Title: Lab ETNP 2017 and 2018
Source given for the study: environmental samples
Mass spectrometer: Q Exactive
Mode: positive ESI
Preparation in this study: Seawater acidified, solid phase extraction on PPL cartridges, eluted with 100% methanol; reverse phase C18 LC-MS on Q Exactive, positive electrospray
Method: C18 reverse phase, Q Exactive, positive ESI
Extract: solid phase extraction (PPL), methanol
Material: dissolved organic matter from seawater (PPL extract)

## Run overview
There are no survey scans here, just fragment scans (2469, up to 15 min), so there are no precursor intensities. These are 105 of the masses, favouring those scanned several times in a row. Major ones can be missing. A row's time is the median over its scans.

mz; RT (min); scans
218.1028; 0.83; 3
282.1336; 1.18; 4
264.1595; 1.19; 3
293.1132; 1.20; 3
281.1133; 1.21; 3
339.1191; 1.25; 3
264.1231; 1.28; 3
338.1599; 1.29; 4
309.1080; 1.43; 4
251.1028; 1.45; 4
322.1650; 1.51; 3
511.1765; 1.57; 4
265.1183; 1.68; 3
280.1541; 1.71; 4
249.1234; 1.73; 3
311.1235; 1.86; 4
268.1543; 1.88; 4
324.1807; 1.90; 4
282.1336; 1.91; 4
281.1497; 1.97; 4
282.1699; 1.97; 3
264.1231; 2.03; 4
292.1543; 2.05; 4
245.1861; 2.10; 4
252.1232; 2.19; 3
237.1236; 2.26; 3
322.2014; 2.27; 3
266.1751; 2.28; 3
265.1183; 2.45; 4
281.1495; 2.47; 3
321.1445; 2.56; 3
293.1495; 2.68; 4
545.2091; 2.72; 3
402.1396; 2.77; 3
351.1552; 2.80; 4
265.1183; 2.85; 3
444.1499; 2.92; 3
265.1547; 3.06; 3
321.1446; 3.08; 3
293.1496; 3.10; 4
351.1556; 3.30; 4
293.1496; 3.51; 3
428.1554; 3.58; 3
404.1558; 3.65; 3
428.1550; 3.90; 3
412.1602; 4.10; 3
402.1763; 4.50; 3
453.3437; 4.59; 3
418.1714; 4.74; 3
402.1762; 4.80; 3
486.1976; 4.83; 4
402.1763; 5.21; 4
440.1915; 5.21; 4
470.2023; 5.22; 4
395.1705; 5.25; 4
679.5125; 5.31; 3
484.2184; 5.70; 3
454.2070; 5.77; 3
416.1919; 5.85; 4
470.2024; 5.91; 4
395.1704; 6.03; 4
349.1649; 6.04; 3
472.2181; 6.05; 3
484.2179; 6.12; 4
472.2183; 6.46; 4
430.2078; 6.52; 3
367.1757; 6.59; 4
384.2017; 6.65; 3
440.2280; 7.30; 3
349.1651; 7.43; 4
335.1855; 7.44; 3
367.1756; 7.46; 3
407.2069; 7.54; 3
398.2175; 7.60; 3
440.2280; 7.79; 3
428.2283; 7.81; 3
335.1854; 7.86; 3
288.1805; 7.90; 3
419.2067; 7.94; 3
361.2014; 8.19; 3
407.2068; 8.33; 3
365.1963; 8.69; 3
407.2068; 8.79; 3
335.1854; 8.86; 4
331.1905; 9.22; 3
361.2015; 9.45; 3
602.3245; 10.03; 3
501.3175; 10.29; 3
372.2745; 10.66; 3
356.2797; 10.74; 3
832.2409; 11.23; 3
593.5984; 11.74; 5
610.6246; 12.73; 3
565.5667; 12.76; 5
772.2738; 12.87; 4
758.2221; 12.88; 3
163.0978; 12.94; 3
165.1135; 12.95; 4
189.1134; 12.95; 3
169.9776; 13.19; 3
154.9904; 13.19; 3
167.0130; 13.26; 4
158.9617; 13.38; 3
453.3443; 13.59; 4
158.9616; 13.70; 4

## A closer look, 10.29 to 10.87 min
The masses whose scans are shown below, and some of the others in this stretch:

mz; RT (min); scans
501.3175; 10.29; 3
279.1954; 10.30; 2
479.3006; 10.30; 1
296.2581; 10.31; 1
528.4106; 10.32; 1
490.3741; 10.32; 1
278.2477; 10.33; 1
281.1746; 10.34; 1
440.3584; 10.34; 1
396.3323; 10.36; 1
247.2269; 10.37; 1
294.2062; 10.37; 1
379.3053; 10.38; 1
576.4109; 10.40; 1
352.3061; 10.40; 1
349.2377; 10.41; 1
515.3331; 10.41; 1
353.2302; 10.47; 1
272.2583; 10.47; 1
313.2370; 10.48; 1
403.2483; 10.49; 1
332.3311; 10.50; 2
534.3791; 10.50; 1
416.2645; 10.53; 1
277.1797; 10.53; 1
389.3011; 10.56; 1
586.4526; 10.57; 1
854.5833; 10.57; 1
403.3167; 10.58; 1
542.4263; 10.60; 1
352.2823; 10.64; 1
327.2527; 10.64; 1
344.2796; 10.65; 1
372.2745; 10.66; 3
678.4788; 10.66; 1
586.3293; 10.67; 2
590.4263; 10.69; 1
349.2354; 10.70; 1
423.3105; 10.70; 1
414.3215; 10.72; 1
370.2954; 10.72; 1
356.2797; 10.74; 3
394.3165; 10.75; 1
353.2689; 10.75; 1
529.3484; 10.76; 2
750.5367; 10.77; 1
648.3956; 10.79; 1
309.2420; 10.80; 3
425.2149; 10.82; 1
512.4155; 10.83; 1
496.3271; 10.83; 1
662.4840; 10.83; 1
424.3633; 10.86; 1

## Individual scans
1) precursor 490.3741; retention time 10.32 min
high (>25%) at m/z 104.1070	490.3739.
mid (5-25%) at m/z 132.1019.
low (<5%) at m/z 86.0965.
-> Likely LDGCC 16:0, CCCCCCCCCCCCCCCC(=O)OCC(O)COC(OCC[N+](C)(C)C)C(=O)[O-] or a close isomer (C26H51NO7, [M+H]+).
Fragment ions:
- 104.1070: C5H14NO+
- 132.1019: C6H14NO2+
- 490.3739: C26H52NO7+ precursor

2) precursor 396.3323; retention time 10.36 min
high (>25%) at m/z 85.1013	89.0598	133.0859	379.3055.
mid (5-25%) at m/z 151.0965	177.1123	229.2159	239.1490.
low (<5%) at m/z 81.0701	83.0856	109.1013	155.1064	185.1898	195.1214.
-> Tentatively 2-[2-[2-[2-(2-decoxyethoxy)ethoxy]ethoxy]ethoxy]ethanol, CCCCCCCCCCOCCOCCOCCOCCOCCO or a related isomer (C20H42O6, [M+NH4]+). Class: Organooxygen compounds.
Fragment ions:
- 83.0856: C6H11+
- 85.1013: C6H13+
- 89.0598: C4H9O2+
- 133.0859: C6H13O3+
- 151.0965: C6H15O4+
- 177.1123: C8H17O4+
- 239.1490: C10H23O6+ (loss of C10H23N)
- 379.3055: C20H43O6+ (loss of NH3)

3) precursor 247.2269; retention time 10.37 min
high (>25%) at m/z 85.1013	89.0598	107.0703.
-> Tentatively 2-(2-decoxyethoxy)ethanol, CCCCCCCCCCOCCOCCO or a related isomer (C14H30O3, [M+H]+). Class: Organooxygen compounds.
Fragment ions:
- 85.1013: C6H13+ (loss of C8H18O3)
- 107.0703: C4H11O3+ (loss of C10H20)

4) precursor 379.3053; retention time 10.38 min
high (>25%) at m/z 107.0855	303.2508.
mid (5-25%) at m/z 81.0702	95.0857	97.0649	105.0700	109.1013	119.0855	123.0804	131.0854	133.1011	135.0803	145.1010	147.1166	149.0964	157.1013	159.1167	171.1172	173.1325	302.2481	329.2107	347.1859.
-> Appears at about the same time as scan 2, and together they fit one molecule, C20H42O6, as [M+NH4]+ there and [M+H]+ here. That would make the ion C20H43O6+.
Fragment ions:
- 81.0702: C6H9+
- 95.0857: C7H11+
- 97.0649: C6H9O+
- 105.0700: C8H9+
- 107.0855: C8H11+
- 109.1013: C8H13+
- 119.0855: C9H11+
- 123.0804: C8H11O+
- 131.0854: C10H11+
- 133.1011: C10H13+
- 135.0803: C9H11O+
- 145.1010: C11H13+
- 147.1166: C11H15+
- 149.0964: C10H13O+
- 157.1013: C12H13+
- 159.1167: C12H15+
- 171.1172: C13H15+
- 173.1325: C13H17+
Structure candidates for C20H42O6 [M+H]+, most likely first:
- 0.44 2-[2-[2-[2-(2-decoxyethoxy)ethoxy]ethoxy]ethoxy]ethanol, CCCCCCCCCCOCCOCCOCCOCCOCCO
- 0.04 CCCCCCC(C)CCOCCOCCOCCOCCOCCO
- 0.52 not listed

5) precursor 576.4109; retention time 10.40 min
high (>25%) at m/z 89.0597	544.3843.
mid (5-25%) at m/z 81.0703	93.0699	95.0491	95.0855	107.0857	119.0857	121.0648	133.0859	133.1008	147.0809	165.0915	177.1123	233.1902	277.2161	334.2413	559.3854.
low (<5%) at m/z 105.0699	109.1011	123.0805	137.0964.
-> Composition C30H58NO9+; not identified further.
Fragment ions:
- 81.0703: C6H9+
- 89.0597: C4H9O2+
- 93.0699: C7H9+
- 95.0491: C6H7O+
- 95.0855: C7H11+
- 105.0699: C8H9+
- 107.0857: C8H11+
- 109.1011: C8H13+
- 119.0857: C9H11+
- 121.0648: C8H9O+
- 123.0805: C8H11O+
- 133.0859: C6H13O3+
- 133.1008: C10H13+
- 137.0964: C9H13O+
- 147.0809: C10H11O+
- 165.0915: C10H13O2+
- 177.1123: C8H17O4+
- 233.1902: C16H25O+
- 277.2161: C18H29O2+
- 544.3843: C29H54NO8+ (loss of CH4O)
- 559.3854: C30H55O9+ (loss of NH3)

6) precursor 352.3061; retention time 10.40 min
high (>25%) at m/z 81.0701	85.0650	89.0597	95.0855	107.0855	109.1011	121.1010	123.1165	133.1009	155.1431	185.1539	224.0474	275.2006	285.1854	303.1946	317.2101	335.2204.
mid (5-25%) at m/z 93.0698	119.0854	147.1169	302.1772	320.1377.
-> Best ion formula, uncertain: C18H42NO5+. Another ion of the same compound would help confirm this.
Fragment ions:
- 81.0701: C6H9+
- 85.0650: C5H9O+
- 93.0698: C7H9+
- 95.0855: C7H11+
- 107.0855: C8H11+
- 109.1011: C8H13+
- 119.0854: C9H11+
- 121.1010: C9H13+
- 123.1165: C9H15+
- 133.1009: C10H13+
- 147.1169: C11H15+
- 155.1431: C10H19O+
- 185.1539: C11H21O2+

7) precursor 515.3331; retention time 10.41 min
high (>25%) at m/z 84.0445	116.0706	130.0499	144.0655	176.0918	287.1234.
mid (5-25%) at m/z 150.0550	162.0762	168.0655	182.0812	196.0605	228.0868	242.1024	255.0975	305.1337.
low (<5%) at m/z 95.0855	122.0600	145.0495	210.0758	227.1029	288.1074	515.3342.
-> C26H47N2O8+; most likely C26H46N2O8 as [M+H]+. No structure assigned. Class: Carboxylic acids and derivatives.
Fragment ions:
- 84.0445: C4H6NO+
- 116.0706: C5H10NO2+
- 130.0499: C5H8NO3+
- 144.0655: C6H10NO3+
- 150.0550: C8H8NO2+
- 162.0762: C6H12NO4+
- 168.0655: C8H10NO3+
- 176.0918: C7H14NO4+
- 182.0812: C9H12NO3+
- 196.0605: C9H10NO4+
- 210.0758: C10H12NO4+
- 227.1029: C10H15N2O4+
- 228.0868: C10H14NO5+
- 242.1024: C11H16NO5+
- 255.0975: C11H15N2O5+
- 287.1234: C12H19N2O6+
- 288.1074: C12H18NO7+
- 305.1337: C12H21N2O7+
- 515.3342: C26H47N2O8+ precursor

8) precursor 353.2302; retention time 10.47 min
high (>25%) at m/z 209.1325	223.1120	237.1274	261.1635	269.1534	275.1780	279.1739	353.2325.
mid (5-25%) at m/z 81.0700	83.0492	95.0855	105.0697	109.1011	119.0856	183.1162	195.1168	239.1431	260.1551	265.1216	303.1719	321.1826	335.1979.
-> Low-mass fragments fit 119.0856 C9H11+, 109.1011 C8H13+, 105.0697 C8H9+, 95.0855 C7H11+, 83.0492 C5H7O+, 81.0700 C6H9+. Formula: undetermined. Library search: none.

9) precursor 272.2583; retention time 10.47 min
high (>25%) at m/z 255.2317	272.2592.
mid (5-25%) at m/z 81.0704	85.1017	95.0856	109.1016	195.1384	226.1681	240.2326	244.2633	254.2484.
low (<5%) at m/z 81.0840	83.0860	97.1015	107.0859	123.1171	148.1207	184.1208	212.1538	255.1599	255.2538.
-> Tentatively Myristoyl Ethanolamide, CCCCCCCCCCCCCC(=O)NCCO or a related isomer (C16H33NO2, [M+H]+). Class: Organonitrogen compounds.
Fragment ions:
- 81.0704: C6H9+
- 83.0860: C6H11+ (loss of C10H23NO2)
- 85.1017: C6H13+ (loss of C10H21NO2)
- 95.0856: C7H11+
- 97.1015: C7H13+ (loss of C9H21NO2)
- 107.0859: C8H11+
- 109.1016: C8H13+
- 123.1171: C9H15+
- 240.2326: C15H30NO+ (loss of CH4O)
- 244.2633: C15H34NO+ (loss of CO)
- 254.2484: C16H32NO+ (loss of H2O)
- 255.2317: C16H31O2+ (loss of NH3)
- 272.2592: C16H34NO2+ precursor

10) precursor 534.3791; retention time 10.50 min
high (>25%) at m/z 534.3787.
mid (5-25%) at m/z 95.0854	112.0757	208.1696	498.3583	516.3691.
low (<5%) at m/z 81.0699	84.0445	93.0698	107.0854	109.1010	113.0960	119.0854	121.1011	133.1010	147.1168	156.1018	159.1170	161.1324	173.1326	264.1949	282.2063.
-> Composition C31H52NO6+; not identified further.
Fragment ions:
- 81.0699: C6H9+
- 84.0445: C4H6NO+
- 93.0698: C7H9+
- 95.0854: C7H11+
- 107.0854: C8H11+
- 109.1010: C8H13+
- 112.0757: C6H10NO+
- 113.0960: C7H13O+
- 119.0854: C9H11+
- 121.1011: C9H13+
- 133.1010: C10H13+
- 147.1168: C11H15+
- 156.1018: C8H14NO2+
- 159.1170: C12H15+
- 161.1324: C12H17+
- 173.1326: C13H17+
- 208.1696: C13H22NO+
- 264.1949: C16H26NO2+
- 282.2063: C16H28NO3+
- 498.3583: C31H48NO4+ (loss of 2 H2O)
- 516.3691: C31H50NO5+ (loss of H2O)
- 534.3787: C31H52NO6+ precursor

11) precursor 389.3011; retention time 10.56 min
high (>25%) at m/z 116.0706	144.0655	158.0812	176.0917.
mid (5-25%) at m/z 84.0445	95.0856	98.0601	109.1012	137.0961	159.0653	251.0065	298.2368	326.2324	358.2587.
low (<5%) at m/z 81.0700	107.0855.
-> Best ion formula, uncertain: C20H41N2O5+.
Fragment ions:
- 84.0445: C4H6NO+
- 95.0856: C7H11+
- 98.0601: C5H8NO+
- 109.1012: C8H13+
- 116.0706: C5H10NO2+
- 137.0961: C9H13O+
- 144.0655: C6H10NO3+
- 158.0812: C7H12NO3+
- 159.0653: C7H11O4+
- 176.0917: C7H14NO4+
- 298.2368: C17H32NO3+ (loss of C3H9NO2)
- 326.2324: C18H32NO4+
- 358.2587: C19H36NO5+ (loss of CH5N)

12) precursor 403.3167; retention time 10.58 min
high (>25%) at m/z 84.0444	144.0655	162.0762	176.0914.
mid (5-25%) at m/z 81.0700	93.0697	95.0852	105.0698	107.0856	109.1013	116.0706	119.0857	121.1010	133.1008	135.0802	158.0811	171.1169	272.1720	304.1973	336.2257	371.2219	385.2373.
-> C21H43N2O5+; most likely C21H39NO5 as [M+NH4]+. No structure assigned. This scan alone may not settle the call.
Fragment ions:
- 81.0700: C6H9+
- 84.0444: C4H6NO+
- 93.0697: C7H9+
- 95.0852: C7H11+
- 105.0698: C8H9+
- 107.0856: C8H11+
- 109.1013: C8H13+
- 116.0706: C5H10NO2+
- 119.0857: C9H11+
- 121.1010: C9H13+
- 133.1008: C10H13+
- 135.0802: C9H11O+
- 144.0655: C6H10NO3+
- 158.0811: C7H12NO3+
- 162.0762: C6H12NO4+
- 171.1169: C13H15+
- 176.0914: C7H14NO4+

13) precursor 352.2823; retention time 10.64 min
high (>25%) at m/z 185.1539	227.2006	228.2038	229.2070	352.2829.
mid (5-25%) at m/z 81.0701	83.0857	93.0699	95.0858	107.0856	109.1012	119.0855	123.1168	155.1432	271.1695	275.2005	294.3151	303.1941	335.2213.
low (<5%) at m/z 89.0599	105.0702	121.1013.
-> Best ion formula, uncertain: C19H39NNaO3+. Another ion of the same compound would help confirm this.

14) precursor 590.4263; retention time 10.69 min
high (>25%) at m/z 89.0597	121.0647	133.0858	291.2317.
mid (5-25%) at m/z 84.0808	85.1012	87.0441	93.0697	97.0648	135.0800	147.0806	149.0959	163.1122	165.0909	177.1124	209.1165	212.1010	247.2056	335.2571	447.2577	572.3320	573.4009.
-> Composition C31H60NO9+; not identified further. Class: Phenol ethers.
Fragment ions:
- 85.1012: C6H13+
- 87.0441: C4H7O2+
- 93.0697: C7H9+
- 97.0648: C6H9O+
- 121.0647: C8H9O+
- 135.0800: C9H11O+
- 147.0806: C10H11O+
- 149.0959: C10H13O+
- 163.1122: C11H15O+
- 165.0909: C10H13O2+
- 209.1165: C12H17O3+
- 247.2056: C17H27O+
- 291.2317: C19H31O2+
- 447.2577: C22H39O9+ (loss of C9H21N)
- 573.4009: C31H57O9+ (loss of NH3)

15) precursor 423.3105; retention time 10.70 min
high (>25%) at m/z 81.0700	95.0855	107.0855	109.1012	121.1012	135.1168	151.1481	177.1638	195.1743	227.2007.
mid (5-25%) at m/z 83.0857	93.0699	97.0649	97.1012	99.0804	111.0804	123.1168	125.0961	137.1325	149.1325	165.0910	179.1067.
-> Composition C25H43O5+; not identified further.
Fragment ions:
- 81.0700: C6H9+
- 83.0857: C6H11+
- 93.0699: C7H9+
- 95.0855: C7H11+
- 97.0649: C6H9O+
- 97.1012: C7H13+
- 99.0804: C6H11O+
- 107.0855: C8H11+
- 109.1012: C8H13+
- 111.0804: C7H11O+
- 121.1012: C9H13+
- 123.1168: C9H15+
- 125.0961: C8H13O+
- 135.1168: C10H15+
- 137.1325: C10H17+
- 149.1325: C11H17+
- 151.1481: C11H19+
- 165.0910: C10H13O2+
- 177.1638: C13H21+
- 179.1067: C11H15O2+
- 195.1743: C13H23O+
- 227.2007: C14H27O2+ (loss of C11H16O3)

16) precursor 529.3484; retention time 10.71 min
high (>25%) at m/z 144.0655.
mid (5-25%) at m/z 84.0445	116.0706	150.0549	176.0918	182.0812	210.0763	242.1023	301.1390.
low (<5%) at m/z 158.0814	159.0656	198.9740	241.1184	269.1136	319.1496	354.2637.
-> C27H49N2O8+; most likely C27H48N2O8 as [M+H]+. No structure assigned. Class: Carboxylic acids and derivatives.
Fragment ions:
- 84.0445: C4H6NO+
- 116.0706: C5H10NO2+
- 144.0655: C6H10NO3+
- 150.0549: C8H8NO2+
- 176.0918: C7H14NO4+
- 182.0812: C9H12NO3+
- 210.0763: C10H12NO4+
- 242.1023: C11H16NO5+
- 301.1390: C13H21N2O6+
Structure candidates for C27H48N2O8 [M+H]+, most likely first:
- 0.15 CCCCCCCCCCCCCC(=O)NC(CCC(=O)NC(CCC(=O)OC)C(=O)OC)C(=O)OC (in silico)
- 0.85 not listed

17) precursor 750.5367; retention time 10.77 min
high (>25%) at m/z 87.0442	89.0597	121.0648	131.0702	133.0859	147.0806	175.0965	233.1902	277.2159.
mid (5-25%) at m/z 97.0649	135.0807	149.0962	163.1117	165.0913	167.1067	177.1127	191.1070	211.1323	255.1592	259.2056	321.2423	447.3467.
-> C39H76NO12+; most likely C39H72O12 as [M+NH4]+. No structure assigned.
Fragment ions:
- 87.0442: C4H7O2+
- 89.0597: C4H9O2+
- 97.0649: C6H9O+
- 121.0648: C8H9O+
- 131.0702: C6H11O3+
- 133.0859: C6H13O3+
- 135.0807: C9H11O+
- 147.0806: C10H11O+
- 149.0962: C10H13O+
- 163.1117: C11H15O+
- 165.0913: C10H13O2+
- 167.1067: C10H15O2+
- 175.0965: C8H15O4+
- 177.1127: C8H17O4+
- 191.1070: C12H15O2+
- 211.1323: C12H19O3+
- 233.1902: C16H25O+
- 255.1592: C14H23O4+
- 259.2056: C18H27O+
- 277.2159: C18H29O2+
- 321.2423: C20H33O3+

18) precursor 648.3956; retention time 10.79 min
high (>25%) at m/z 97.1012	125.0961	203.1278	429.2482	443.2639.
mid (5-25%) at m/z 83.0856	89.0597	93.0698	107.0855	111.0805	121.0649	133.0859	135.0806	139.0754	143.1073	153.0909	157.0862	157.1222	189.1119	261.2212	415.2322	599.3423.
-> C32H58NO12+; most likely C32H54O12 as [M+NH4]+. No structure assigned.
Fragment ions:
- 83.0856: C6H11+
- 89.0597: C4H9O2+
- 93.0698: C7H9+
- 97.1012: C7H13+
- 107.0855: C8H11+
- 111.0805: C7H11O+
- 121.0649: C8H9O+
- 125.0961: C8H13O+
- 133.0859: C6H13O3+
- 135.0806: C9H11O+
- 139.0754: C8H11O2+
- 143.1073: C8H15O2+
- 153.0909: C9H13O2+
- 157.0862: C8H13O3+
- 157.1222: C9H17O2+
- 189.1119: C9H17O4+
- 203.1278: C10H19O4+
- 261.2212: C18H29O+
- 415.2322: C21H35O8+
- 429.2482: C22H37O8+
- 443.2639: C23H39O8+
- 599.3423: C31H51O11+

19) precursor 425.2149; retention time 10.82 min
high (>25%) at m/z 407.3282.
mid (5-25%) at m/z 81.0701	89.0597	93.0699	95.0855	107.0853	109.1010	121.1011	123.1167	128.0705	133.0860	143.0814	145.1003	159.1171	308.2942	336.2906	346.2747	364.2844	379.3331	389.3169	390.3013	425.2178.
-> Best ion formula, uncertain: C20H34NaO8+. This scan alone may not settle the call. Some main peaks are unassigned, so the spectrum may be mixed.

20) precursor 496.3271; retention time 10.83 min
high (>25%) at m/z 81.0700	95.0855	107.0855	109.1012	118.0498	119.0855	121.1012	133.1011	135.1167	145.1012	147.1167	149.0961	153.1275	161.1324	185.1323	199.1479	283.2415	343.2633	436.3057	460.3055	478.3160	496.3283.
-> Composition C27H46NO7+; not identified further.
Fragment ions:
- 81.0700: C6H9+
- 95.0855: C7H11+
- 107.0855: C8H11+
- 109.1012: C8H13+
- 118.0498: C4H8NO3+
- 119.0855: C9H11+
- 121.1012: C9H13+
- 133.1011: C10H13+
- 135.1167: C10H15+
- 145.1012: C11H13+
- 147.1167: C11H15+
- 149.0961: C10H13O+
- 153.1275: C10H17O+
- 161.1324: C12H17+
- 185.1323: C14H17+
- 199.1479: C15H19+
- 283.2415: C21H31+
- 343.2633: C23H35O2+ (loss of C4H11NO5)
- 436.3057: C25H42NO5+ (loss of C2H4O2)
- 460.3055: C27H42NO5+ (loss of 2 H2O)
- 478.3160: C27H44NO6+ (loss of H2O)
- 496.3283: C27H46NO7+ precursor

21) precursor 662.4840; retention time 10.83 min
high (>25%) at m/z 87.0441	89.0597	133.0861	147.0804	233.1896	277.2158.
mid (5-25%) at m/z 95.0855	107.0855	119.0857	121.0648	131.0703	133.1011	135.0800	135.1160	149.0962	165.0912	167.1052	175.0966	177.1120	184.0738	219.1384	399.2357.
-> C35H68NO10+; most likely C35H64O10 as [M+NH4]+. No structure assigned.
Fragment ions:
- 87.0441: C4H7O2+
- 95.0855: C7H11+
- 107.0855: C8H11+
- 119.0857: C9H11+
- 121.0648: C8H9O+
- 131.0703: C6H11O3+
- 133.1011: C10H13+
- 135.0800: C9H11O+
- 135.1160: C10H15+
- 147.0804: C10H11O+
- 149.0962: C10H13O+
- 165.0912: C10H13O2+
- 175.0966: C8H15O4+
- 219.1384: C14H19O2+
- 233.1896: C16H25O+
- 277.2158: C18H29O2+

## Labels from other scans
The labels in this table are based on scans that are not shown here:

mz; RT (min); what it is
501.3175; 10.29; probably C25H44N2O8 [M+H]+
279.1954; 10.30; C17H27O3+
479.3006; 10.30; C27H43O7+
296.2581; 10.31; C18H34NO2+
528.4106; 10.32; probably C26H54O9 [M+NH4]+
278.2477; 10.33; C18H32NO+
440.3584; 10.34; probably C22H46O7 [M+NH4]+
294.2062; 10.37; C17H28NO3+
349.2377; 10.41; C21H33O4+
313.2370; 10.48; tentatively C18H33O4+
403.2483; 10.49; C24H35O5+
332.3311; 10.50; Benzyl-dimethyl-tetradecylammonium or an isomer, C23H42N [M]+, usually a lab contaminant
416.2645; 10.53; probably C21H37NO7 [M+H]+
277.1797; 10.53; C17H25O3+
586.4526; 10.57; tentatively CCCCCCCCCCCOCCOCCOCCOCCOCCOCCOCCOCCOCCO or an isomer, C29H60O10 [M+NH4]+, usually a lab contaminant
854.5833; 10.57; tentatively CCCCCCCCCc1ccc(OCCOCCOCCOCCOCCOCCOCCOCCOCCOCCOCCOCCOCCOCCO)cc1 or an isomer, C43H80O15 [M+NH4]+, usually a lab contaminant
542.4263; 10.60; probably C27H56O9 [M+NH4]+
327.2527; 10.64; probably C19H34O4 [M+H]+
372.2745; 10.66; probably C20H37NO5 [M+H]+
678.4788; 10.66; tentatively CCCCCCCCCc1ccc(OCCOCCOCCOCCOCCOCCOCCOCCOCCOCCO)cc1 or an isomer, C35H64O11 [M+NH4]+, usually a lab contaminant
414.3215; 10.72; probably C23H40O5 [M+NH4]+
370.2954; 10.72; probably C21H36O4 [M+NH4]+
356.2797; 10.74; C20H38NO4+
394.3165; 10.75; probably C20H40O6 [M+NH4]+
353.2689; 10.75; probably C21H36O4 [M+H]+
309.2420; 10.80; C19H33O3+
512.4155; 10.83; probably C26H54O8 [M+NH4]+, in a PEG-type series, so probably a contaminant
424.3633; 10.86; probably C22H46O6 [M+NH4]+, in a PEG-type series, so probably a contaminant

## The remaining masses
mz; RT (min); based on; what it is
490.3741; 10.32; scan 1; likely LDGCC 16:0 or an isomer, C26H51NO7 [M+H]+
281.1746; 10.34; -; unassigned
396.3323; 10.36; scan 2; tentatively 2-[2-[2-[2-(2-decoxyethoxy)ethoxy]ethoxy]ethoxy]ethanol or an isomer, C20H42O6 [M+NH4]+, usually a lab contaminant
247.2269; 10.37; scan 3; tentatively 2-(2-decoxyethoxy)ethanol or an isomer, C14H30O3 [M+H]+, usually a lab contaminant
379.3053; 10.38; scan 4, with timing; probably [M+H]+ of the molecule that gives 396.3323 (C20H42O6), usually a lab contaminant
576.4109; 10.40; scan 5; C30H58NO9+
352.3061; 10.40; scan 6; tentatively C18H42NO5+
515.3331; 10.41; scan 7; probably C26H46N2O8 [M+H]+
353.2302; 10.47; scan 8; unassigned
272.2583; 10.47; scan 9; tentatively Myristoyl Ethanolamide or an isomer, C16H33NO2 [M+H]+
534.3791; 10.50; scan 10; C31H52NO6+
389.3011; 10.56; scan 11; tentatively C20H41N2O5+
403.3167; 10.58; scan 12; probably C21H39NO5 [M+NH4]+
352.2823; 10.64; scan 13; tentatively C19H39NNaO3+
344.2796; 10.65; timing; probably [M+NH4]+ of the molecule that gives 327.2527 (C19H34O4)
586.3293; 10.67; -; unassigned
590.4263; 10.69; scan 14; C31H60NO9+
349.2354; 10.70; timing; probably [M+Na]+ of the molecule that gives 327.2527 (C19H34O4)
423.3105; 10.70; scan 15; C25H43O5+
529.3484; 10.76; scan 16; probably C27H48N2O8 [M+H]+
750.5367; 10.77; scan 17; probably C39H72O12 [M+NH4]+
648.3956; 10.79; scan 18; probably C32H54O12 [M+NH4]+
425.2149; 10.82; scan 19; tentatively C20H34NaO8+ (the spectrum may be mixed)
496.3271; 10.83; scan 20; C27H46NO7+
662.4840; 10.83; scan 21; probably C35H64O10 [M+NH4]+

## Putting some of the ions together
- At 10.36 min, 2 masses probably come from one molecule, tentatively 2-[2-[2-[2-(2-decoxyethoxy)ethoxy]ethoxy]ethoxy]ethanol or an isomer (C20H42O6), usually a lab contaminant: 396.3323 [M+NH4]+ and 379.3053 [M+H]+.
- At 10.64 min, 3 masses probably come from one molecule, C19H34O4: 327.2527 [M+H]+, 349.2354 [M+Na]+ and 344.2796 [M+NH4]+.